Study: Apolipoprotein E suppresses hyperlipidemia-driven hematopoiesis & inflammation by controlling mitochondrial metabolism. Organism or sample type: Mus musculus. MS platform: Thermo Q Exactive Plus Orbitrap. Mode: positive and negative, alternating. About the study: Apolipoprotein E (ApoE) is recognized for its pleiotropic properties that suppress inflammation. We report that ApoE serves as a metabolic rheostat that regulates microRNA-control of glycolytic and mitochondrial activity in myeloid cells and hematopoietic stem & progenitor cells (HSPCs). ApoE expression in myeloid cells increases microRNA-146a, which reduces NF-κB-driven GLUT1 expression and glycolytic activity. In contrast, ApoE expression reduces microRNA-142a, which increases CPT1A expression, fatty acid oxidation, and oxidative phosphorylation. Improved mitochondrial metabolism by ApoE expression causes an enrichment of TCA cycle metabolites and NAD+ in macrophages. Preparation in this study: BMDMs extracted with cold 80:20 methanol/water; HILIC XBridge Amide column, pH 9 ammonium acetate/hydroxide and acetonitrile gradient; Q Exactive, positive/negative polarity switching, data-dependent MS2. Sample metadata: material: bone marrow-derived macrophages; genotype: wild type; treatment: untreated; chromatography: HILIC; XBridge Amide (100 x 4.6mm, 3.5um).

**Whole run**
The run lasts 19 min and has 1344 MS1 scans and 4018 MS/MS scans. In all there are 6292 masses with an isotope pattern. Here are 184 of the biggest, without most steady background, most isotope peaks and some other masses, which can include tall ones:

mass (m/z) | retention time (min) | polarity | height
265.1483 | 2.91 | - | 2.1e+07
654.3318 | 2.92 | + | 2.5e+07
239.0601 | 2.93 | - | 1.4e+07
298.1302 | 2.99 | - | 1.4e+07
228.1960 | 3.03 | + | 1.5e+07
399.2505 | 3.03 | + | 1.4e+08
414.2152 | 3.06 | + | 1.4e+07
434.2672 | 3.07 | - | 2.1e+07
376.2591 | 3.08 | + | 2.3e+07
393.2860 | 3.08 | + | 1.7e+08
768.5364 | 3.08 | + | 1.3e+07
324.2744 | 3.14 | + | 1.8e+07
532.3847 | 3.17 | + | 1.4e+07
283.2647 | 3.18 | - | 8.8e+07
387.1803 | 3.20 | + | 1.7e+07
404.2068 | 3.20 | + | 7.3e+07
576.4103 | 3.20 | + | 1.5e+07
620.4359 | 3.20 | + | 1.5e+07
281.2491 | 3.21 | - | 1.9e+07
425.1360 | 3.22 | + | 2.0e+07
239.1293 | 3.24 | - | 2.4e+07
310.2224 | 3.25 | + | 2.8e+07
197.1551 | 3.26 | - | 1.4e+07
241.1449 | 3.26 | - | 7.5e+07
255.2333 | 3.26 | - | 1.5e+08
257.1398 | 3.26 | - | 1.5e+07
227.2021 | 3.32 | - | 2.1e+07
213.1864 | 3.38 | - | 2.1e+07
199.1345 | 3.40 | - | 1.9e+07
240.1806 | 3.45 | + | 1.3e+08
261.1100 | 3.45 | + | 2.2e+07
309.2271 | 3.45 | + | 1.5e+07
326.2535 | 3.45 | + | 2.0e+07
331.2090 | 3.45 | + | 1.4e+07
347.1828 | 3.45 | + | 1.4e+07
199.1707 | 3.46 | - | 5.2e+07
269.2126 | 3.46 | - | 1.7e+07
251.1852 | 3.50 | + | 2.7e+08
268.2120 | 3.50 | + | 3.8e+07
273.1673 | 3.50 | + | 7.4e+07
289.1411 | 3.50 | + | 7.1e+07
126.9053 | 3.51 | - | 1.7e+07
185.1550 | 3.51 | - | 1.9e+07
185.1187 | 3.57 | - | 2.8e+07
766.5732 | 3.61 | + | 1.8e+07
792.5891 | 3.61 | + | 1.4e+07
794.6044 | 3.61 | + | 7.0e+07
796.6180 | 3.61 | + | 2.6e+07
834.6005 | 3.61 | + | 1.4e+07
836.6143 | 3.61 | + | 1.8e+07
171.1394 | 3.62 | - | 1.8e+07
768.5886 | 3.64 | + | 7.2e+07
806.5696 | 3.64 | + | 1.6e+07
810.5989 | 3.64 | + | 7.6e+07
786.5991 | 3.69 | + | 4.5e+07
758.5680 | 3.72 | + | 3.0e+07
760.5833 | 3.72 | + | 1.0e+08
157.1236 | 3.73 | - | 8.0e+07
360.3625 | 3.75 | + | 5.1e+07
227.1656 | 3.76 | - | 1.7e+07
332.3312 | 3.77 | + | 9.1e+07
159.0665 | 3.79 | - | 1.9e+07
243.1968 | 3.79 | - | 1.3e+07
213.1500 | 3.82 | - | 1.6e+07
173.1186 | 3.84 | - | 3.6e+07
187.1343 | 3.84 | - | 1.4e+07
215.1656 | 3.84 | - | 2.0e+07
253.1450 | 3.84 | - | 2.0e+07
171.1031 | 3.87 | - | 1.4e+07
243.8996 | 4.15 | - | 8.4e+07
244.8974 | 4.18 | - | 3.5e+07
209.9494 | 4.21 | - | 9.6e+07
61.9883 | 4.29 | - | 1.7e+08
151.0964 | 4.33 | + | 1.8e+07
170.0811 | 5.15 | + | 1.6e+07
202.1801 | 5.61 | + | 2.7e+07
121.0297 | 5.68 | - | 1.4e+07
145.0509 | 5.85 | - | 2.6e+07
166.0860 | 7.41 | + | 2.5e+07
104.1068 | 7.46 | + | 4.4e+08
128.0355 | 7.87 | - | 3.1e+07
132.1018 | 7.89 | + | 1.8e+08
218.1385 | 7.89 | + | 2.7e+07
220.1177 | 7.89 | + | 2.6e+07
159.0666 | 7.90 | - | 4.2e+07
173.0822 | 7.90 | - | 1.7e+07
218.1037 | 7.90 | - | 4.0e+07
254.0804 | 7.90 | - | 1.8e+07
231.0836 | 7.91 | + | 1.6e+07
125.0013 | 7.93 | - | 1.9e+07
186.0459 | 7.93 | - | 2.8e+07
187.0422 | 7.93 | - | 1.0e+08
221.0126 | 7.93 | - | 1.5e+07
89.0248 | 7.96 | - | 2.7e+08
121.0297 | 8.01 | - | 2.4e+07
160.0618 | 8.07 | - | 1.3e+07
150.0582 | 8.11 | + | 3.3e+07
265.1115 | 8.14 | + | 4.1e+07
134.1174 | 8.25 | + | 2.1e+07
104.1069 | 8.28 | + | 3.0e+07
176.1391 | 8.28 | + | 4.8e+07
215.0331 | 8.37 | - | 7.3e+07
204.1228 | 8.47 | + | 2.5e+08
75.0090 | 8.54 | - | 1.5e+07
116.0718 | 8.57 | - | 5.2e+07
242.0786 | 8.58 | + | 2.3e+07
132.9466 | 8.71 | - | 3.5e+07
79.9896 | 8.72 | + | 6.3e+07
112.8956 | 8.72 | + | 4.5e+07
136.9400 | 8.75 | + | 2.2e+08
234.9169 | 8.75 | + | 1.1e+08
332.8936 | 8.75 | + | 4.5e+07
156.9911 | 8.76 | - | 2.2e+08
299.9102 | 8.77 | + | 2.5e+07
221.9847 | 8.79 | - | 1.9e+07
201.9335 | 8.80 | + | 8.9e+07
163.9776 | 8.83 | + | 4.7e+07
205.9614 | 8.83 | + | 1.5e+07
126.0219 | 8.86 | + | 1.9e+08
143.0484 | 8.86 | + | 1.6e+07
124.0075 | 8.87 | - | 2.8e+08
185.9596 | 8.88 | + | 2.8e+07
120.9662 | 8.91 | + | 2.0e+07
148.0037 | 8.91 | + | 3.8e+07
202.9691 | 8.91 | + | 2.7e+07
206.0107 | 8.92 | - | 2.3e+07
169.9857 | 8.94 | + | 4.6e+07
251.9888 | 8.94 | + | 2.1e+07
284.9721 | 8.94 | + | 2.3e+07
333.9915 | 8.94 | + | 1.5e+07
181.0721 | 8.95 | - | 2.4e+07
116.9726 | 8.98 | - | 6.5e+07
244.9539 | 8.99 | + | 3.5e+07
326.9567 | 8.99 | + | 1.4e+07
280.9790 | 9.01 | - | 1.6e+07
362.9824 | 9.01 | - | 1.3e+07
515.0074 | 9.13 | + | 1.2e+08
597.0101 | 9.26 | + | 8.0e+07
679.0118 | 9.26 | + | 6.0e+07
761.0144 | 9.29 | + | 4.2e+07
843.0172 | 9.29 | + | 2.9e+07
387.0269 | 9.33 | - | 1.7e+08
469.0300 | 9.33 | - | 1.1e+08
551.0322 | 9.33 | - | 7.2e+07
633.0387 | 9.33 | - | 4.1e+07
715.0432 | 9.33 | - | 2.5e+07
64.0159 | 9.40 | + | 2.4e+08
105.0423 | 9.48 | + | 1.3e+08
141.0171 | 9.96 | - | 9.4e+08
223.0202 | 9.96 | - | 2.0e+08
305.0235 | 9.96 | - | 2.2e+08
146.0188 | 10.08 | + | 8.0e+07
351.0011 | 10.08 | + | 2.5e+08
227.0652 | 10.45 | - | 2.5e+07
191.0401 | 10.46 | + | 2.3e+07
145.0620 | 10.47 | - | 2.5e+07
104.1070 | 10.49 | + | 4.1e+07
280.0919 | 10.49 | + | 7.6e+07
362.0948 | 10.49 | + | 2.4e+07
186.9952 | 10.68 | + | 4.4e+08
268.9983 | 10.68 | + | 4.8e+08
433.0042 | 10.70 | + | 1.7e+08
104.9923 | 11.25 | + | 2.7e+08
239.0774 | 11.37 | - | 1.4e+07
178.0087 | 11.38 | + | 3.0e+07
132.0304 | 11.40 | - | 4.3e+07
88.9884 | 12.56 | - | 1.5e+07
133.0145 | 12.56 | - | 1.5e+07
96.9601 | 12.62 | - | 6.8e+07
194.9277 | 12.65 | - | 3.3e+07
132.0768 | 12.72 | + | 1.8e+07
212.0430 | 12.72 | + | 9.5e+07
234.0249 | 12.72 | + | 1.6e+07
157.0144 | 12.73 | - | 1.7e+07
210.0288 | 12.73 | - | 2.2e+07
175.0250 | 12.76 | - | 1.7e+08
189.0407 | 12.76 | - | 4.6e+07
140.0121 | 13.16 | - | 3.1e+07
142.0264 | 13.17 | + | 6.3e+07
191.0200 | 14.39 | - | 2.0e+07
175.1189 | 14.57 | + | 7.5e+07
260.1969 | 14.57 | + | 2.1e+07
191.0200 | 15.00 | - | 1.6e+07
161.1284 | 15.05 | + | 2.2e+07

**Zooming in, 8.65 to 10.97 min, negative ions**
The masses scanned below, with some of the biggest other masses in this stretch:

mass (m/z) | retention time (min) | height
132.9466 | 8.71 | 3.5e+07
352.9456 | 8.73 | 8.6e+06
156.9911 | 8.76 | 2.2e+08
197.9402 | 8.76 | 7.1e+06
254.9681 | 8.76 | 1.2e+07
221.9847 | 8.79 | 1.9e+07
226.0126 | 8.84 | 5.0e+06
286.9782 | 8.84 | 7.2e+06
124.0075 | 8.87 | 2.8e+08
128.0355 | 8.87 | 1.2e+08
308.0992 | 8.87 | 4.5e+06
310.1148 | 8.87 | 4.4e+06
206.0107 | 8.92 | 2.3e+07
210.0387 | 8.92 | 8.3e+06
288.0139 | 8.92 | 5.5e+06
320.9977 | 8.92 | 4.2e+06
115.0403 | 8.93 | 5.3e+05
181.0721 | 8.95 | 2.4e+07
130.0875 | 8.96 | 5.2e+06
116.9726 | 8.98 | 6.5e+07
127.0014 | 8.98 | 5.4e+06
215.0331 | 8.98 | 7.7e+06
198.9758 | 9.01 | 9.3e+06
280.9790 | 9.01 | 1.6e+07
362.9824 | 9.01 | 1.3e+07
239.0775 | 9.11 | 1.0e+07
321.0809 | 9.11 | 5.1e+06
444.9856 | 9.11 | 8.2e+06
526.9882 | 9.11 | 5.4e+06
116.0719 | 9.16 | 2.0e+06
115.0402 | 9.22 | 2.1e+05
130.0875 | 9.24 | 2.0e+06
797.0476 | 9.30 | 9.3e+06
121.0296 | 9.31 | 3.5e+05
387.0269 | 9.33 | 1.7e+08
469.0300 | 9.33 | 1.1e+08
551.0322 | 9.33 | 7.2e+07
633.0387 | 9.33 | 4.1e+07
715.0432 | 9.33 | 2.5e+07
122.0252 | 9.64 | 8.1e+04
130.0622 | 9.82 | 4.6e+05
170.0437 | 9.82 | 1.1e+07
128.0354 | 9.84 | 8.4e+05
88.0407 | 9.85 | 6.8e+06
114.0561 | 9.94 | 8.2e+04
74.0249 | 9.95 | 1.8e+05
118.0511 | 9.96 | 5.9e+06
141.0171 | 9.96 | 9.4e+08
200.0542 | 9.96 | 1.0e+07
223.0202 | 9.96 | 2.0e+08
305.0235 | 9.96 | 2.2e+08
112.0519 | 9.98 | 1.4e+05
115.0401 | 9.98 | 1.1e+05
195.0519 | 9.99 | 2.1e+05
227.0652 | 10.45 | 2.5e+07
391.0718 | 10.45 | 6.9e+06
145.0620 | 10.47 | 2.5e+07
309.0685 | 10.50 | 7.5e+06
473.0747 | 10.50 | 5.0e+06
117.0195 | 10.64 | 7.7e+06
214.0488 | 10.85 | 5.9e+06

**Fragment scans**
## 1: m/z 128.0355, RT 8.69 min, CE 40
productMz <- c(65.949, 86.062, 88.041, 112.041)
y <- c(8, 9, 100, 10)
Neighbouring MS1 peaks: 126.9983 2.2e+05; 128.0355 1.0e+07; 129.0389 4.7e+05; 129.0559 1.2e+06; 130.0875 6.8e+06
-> Composition C5H6NO3-; not identified further. (p = 0.99)

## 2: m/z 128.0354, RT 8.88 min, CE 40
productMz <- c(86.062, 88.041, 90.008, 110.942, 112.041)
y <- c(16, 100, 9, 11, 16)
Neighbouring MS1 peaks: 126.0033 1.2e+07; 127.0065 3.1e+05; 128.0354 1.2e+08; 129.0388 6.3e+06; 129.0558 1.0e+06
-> Composition C5H6NO3-; not identified further. (p = 0.99)

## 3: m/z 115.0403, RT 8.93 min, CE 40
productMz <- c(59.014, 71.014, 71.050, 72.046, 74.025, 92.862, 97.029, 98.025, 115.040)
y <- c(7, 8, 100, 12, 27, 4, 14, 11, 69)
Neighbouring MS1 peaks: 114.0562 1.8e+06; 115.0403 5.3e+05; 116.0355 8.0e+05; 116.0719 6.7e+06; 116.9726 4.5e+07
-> Likely formula C5H8O3 ([M-H]-, ion C5H7O3-). (p = 1.00).
Annotated peaks: 59.014 = C2H3O2- loss of C3H4O; 71.014 = C3H3O2- loss of C2H4O; 71.050 = C4H7O- loss of CO2; 97.029 = C5H5O2- loss of H2O; 115.040 = C5H7O3- (precursor)
Possible structures for C5H8O3 [M-H]- (probability): 5-oxopentanoate, O=CCCCC(=O)O: 0.35; 4-hydroxypent-2-enoic acid, CC(O)C=CC(=O)O: 0.18; not listed: 0.47

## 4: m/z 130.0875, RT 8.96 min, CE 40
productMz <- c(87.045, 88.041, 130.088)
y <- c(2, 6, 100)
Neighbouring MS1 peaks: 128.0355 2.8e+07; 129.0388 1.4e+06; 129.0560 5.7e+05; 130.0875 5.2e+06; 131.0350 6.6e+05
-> Composition C6H12NO2-; not identified further. (p = 1.00). Likely class: Carboxylic acids and derivatives.
Annotated peaks: 87.045 = C4H7O2- loss of C2H5N; 88.041 = C3H6NO2- loss of C3H6; 130.088 = C6H12NO2- (precursor)

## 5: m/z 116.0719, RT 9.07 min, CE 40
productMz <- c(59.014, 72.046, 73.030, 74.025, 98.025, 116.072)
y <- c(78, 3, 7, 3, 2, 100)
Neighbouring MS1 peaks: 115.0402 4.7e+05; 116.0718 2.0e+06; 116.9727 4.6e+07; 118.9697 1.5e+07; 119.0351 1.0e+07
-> Composition C5H10NO2-; not identified further. (p = 1.00).
Annotated peaks: 59.014 = C2H3O2- loss of C3H7N; 73.030 = C3H5O2- loss of C2H5N; 116.072 = C5H10NO2- (precursor)

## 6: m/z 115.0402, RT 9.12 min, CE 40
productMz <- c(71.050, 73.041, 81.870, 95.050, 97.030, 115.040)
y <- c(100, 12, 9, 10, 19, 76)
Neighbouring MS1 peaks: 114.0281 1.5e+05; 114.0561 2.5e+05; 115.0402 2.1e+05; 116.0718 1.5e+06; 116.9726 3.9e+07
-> Likely formula C5H8O3 ([M-H]-, ion C5H7O3-). (p = 0.99).
Annotated peaks: 71.050 = C4H7O- loss of CO2; 97.030 = C5H5O2- loss of H2O; 115.040 = C5H7O3- (precursor)
Possible structures for C5H8O3 [M-H]- (probability): Levulinic acid, CC(=O)CCC(=O)O: 0.36; 5-oxopentanoate, O=CCCCC(=O)O: 0.12; not listed: 0.52

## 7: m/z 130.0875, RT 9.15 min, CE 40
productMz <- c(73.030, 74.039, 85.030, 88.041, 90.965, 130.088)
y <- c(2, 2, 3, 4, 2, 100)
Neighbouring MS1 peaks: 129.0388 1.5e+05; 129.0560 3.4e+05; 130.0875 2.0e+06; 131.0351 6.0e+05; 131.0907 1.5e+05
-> Composition C6H12NO2-; not identified further. (p = 0.99).
Annotated peaks: 73.030 = C3H5O2- loss of C3H7N; 85.030 = C4H5O2- loss of C2H7N; 88.041 = C3H6NO2- loss of C3H6; 130.088 = C6H12NO2- (precursor)

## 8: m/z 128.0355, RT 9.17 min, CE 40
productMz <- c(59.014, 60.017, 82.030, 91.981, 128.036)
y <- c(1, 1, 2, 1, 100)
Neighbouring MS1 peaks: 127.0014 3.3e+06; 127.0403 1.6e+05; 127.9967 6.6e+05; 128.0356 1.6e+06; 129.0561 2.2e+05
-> Composition C5H6NO3-; not identified further. (p = 1.00).
Annotated peaks: 59.014 = C2H3O2- loss of C3H3NO; 82.030 = C4H4NO- loss of CH2O2; 128.036 = C5H6NO3- (precursor)

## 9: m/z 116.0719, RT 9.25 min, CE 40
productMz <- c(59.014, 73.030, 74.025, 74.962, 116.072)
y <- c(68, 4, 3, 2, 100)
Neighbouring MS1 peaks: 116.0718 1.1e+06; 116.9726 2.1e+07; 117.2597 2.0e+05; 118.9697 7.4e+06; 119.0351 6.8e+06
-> Composition C5H10NO2-; not identified further. (p = 1.00). Likely class: Carboxylic acids and derivatives.
Annotated peaks: 59.014 = C2H3O2- loss of C3H7N; 73.030 = C3H5O2- loss of C2H5N; 74.025 = C2H4NO2- loss of C3H6; 116.072 = C5H10NO2- (precursor)

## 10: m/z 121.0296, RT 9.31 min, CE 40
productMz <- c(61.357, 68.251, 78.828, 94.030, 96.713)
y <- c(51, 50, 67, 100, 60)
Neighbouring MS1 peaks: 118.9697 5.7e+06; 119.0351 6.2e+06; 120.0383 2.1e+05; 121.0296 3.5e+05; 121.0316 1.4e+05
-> Tentative composition C7H5O2-. Possibly formed in the source. Some main peaks are unassigned, so the spectrum may be mixed.

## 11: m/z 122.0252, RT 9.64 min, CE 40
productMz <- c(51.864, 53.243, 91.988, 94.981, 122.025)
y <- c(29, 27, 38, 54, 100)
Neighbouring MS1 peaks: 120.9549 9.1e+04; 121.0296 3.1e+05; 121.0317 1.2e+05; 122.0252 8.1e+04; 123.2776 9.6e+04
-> Tentative composition C6H4NO2-. This scan alone may not settle the call. Some main peaks are unassigned, so the spectrum may be mixed.

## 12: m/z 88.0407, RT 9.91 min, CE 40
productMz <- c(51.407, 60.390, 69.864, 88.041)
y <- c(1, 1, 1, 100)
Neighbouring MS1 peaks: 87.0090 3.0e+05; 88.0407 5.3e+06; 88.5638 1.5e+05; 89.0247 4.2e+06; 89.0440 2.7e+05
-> Composition C3H6NO2-; not identified further. This scan alone may not settle the call.

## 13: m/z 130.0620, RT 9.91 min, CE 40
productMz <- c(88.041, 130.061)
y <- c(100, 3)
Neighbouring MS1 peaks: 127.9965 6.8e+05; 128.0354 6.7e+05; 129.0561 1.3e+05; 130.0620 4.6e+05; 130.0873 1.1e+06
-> Likely formula C4H9N3O2 ([M-H]-, ion C4H8N3O2-). (p = 0.86) The spectrum may be mixed.
Annotated peaks: 88.041 = C3H6NO2- loss of CH2N2; 130.061 = C4H8N3O2- (precursor)
Possible structures for C4H9N3O2 [M-H]- (probability): Creatine, CN(CC(=O)O)C(=N)N: 0.36; 3-Guanidinopropionic acid, NC(N)=NCCC(=O)O: 0.05; 2-carbamimidamidopropanoic acid, CC(NC(=N)N)C(=O)O: 0.04; not listed: 0.55

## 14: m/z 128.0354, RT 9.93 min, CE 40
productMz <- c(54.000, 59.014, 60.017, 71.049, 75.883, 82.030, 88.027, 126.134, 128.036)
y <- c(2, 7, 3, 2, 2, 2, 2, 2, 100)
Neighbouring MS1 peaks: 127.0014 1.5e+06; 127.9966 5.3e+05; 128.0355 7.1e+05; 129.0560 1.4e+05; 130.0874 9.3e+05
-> Composition C5H6NO3-; not identified further.

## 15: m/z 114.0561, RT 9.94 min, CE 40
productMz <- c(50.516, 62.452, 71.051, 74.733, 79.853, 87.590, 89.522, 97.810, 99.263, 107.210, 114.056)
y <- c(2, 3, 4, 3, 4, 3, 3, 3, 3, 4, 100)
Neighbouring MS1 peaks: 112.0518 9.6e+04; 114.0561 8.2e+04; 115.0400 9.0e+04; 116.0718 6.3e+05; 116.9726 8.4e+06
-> Composition C5H8NO2-; not identified further. This scan alone may not settle the call.

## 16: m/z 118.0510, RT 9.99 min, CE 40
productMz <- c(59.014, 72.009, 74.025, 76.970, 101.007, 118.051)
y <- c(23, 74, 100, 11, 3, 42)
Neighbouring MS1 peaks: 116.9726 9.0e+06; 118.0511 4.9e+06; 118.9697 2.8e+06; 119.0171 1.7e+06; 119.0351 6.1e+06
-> Likely threonine, CC(O)C(N)C(=O)O (C4H9NO3, [M-H]-). (p = 0.73).
Annotated peaks: 59.014 = C2H3O2- acetate or sugar cross-ring ion; 72.009 = C2H2NO2- loss of C2H6O; 74.025 = C2H4NO2- glycinate; 118.051 = C4H8NO3- (precursor)
Possible structures for C4H9NO3 [M-H]- (probability): threonine, CC(O)C(N)C(=O)O: 0.73; 2,3-dihydroxybutanamide, CC(O)C(O)C(N)=O: 0.16; not listed: 0.11

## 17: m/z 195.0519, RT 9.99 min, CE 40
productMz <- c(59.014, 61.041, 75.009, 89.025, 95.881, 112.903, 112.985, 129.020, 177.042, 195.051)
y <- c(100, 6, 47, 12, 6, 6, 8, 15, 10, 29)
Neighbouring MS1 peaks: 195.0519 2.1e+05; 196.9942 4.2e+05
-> Tentatively Gluconic acid, O=C(O)C(O)C(O)C(O)C(O)CO or a related isomer (C6H12O7, [M-H]-). (p = 0.66).
Annotated peaks: 59.014 = C2H3O2-; 75.009 = C2H3O3-; 89.025 = C3H5O3-; 129.020 = C5H5O4-; 195.051 = C6H11O7- (precursor)
Possible structures for C6H12O7 [M-H]- (probability): Gluconic acid, O=C(O)C(O)C(O)C(O)C(O)CO: 0.45; 6-(hydroxymethyl)oxane-2,2,3,4,5-pentol, OCC1OC(O)(O)C(O)C(O)C1O: 0.06; 2-[(1R)-1,2-dihydroxyethoxy]-3,4-dihydroxybutanoic acid, O=C(O)C(OC(O)CO)C(O)CO: 0.05; 2-hydroperoxy-6-(hydroxymethyl)oxane-3,4,5-triol, OCC1OC(OO)C(O)C(O)C1O: 0.04; not listed: 0.40

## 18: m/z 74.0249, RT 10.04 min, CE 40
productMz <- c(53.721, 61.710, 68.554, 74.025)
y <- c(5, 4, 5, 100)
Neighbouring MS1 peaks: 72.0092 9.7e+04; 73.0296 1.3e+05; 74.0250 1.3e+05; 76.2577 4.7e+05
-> Composition C2H4NO2-; not identified further. Possibly formed in the source.

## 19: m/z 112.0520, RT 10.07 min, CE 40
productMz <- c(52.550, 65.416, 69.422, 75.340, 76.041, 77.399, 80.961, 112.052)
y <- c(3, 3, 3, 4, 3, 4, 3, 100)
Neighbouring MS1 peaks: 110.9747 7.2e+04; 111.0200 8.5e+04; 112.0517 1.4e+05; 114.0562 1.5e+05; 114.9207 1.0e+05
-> Tentative composition C4H6N3O-. This scan alone may not settle the call.

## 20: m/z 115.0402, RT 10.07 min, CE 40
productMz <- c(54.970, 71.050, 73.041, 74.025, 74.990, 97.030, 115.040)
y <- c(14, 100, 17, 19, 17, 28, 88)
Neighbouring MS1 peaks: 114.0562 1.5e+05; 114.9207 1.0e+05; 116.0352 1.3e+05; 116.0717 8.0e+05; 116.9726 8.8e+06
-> Likely formula C5H8O3 ([M-H]-, ion C5H7O3-). This scan alone may not settle the call. (p = 0.92).
Annotated peaks: 71.050 = C4H7O- loss of CO2; 97.030 = C5H5O2- loss of H2O; 115.040 = C5H7O3- (precursor)
Possible structures for C5H8O3 [M-H]- (probability): Levulinic acid, CC(=O)CCC(=O)O: 0.32; 5-oxopentanoate, O=CCCCC(=O)O: 0.07; not listed: 0.61

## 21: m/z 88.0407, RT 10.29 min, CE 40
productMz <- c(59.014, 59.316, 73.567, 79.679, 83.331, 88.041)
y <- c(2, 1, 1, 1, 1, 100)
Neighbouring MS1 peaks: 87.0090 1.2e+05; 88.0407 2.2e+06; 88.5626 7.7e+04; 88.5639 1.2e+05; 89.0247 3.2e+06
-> Composition C3H6NO2-; not identified further. This scan alone may not settle the call.

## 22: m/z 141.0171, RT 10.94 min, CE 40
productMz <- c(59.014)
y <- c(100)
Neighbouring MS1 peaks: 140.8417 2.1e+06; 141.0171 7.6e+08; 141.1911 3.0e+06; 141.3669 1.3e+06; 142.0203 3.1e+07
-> Tentative composition C4H6NaO4-. Another ion of the same compound would help confirm this. (p = 0.83).
Annotated peaks: 59.014 = C2H3O2- loss of C2H3NaO2

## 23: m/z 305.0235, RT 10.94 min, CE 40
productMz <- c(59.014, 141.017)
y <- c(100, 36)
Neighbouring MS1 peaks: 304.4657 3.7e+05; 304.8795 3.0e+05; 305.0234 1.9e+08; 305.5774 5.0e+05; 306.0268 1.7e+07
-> Reads as salt cluster ion (C8H12O8Na3-). (p = 0.97)

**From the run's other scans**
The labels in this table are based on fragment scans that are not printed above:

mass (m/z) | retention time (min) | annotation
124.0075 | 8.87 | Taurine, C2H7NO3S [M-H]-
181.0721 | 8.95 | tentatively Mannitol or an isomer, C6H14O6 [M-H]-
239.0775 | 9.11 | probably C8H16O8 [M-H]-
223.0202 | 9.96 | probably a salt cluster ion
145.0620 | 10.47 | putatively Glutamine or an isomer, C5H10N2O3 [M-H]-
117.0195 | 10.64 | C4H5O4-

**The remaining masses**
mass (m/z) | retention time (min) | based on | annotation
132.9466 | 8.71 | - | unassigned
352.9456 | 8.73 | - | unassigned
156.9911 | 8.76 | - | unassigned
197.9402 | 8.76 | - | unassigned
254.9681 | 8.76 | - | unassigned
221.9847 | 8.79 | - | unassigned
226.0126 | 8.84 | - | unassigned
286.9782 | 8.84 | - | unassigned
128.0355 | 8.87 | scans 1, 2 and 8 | C5H6NO3-
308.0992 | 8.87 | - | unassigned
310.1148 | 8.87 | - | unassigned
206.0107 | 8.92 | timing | probably [M-H+CH3COONa]- of the molecule that gives 124.0075 (Taurine)
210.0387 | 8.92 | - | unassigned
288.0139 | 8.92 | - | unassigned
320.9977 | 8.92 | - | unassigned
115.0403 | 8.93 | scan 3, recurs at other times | probably C5H8O3 [M-H]- (perhaps background, or a peak's tail)
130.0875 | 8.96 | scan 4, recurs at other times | C6H12NO2- (perhaps background, or a peak's tail)
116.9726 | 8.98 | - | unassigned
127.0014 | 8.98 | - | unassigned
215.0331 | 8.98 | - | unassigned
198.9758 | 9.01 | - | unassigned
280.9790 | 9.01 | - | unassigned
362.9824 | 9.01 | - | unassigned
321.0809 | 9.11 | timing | probably [M-H+CH3COONa]- of the molecule that gives 239.0775 (C8H16O8)
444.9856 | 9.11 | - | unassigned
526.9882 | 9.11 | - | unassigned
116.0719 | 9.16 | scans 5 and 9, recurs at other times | C5H10NO2- (perhaps background, or a peak's tail)
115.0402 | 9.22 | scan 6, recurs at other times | probably C5H8O3 [M-H]- (perhaps background, or a peak's tail)
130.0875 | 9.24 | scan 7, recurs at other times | C6H12NO2- (perhaps background, or a peak's tail)
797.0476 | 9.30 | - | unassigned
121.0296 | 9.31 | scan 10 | tentatively C7H5O2- (the spectrum may be mixed)
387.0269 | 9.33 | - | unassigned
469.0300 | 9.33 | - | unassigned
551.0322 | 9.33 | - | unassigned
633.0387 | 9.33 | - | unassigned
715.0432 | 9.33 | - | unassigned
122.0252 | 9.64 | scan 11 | tentatively C6H4NO2- (the spectrum may be mixed)
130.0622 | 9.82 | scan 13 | probably C4H9N3O2 [M-H]- (the spectrum may be mixed)
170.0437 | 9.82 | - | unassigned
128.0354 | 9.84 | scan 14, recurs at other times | probably C5H6NO3- (perhaps background, or a peak's tail)
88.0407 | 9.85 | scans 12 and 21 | probably C3H6NO2-
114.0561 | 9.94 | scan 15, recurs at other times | probably C5H8NO2- (perhaps background, or a peak's tail)
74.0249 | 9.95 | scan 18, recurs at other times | probably C2H4NO2- (perhaps background, or a peak's tail)
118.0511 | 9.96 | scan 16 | likely threonine, C4H9NO3 [M-H]-
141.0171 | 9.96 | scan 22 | tentatively C4H6NaO4-
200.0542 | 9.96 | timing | probably [M-H+CH3COONa]- of the molecule that gives 118.0511 (likely threonine)
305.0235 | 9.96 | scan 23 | probably a salt cluster ion
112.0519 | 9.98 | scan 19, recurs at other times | tentatively C4H6N3O- (perhaps background, or a peak's tail)
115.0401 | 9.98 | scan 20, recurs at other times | probably C5H8O3 [M-H]- (perhaps background, or a peak's tail)
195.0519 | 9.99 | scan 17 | tentatively Gluconic acid or an isomer, C6H12O7 [M-H]-
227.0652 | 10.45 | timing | probably [M-H+CH3COONa]- of the molecule that gives 145.0620 (putatively Glutamine or an isomer)
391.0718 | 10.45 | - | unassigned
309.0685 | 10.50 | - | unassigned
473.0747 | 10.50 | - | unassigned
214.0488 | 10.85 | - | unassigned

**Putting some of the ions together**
- At 8.87 min, 2 masses probably come from one molecule, Taurine (C2H7NO3S): 124.0075 [M-H]- and 206.0107 [M-H+CH3COONa]-.
- At 9.11 min, 2 masses probably come from one molecule, C8H16O8: 239.0775 [M-H]- and 321.0809 [M-H+CH3COONa]-.
- At 9.96 min, 2 masses probably come from one molecule, likely threonine (C4H9NO3): 118.0511 [M-H]- and 200.0542 [M-H+CH3COONa]-.
- At 10.47 min, 2 masses probably come from one molecule, putatively Glutamine or an isomer (C5H10N2O3): 145.0620 [M-H]- and 227.0652 [M-H+CH3COONa]-.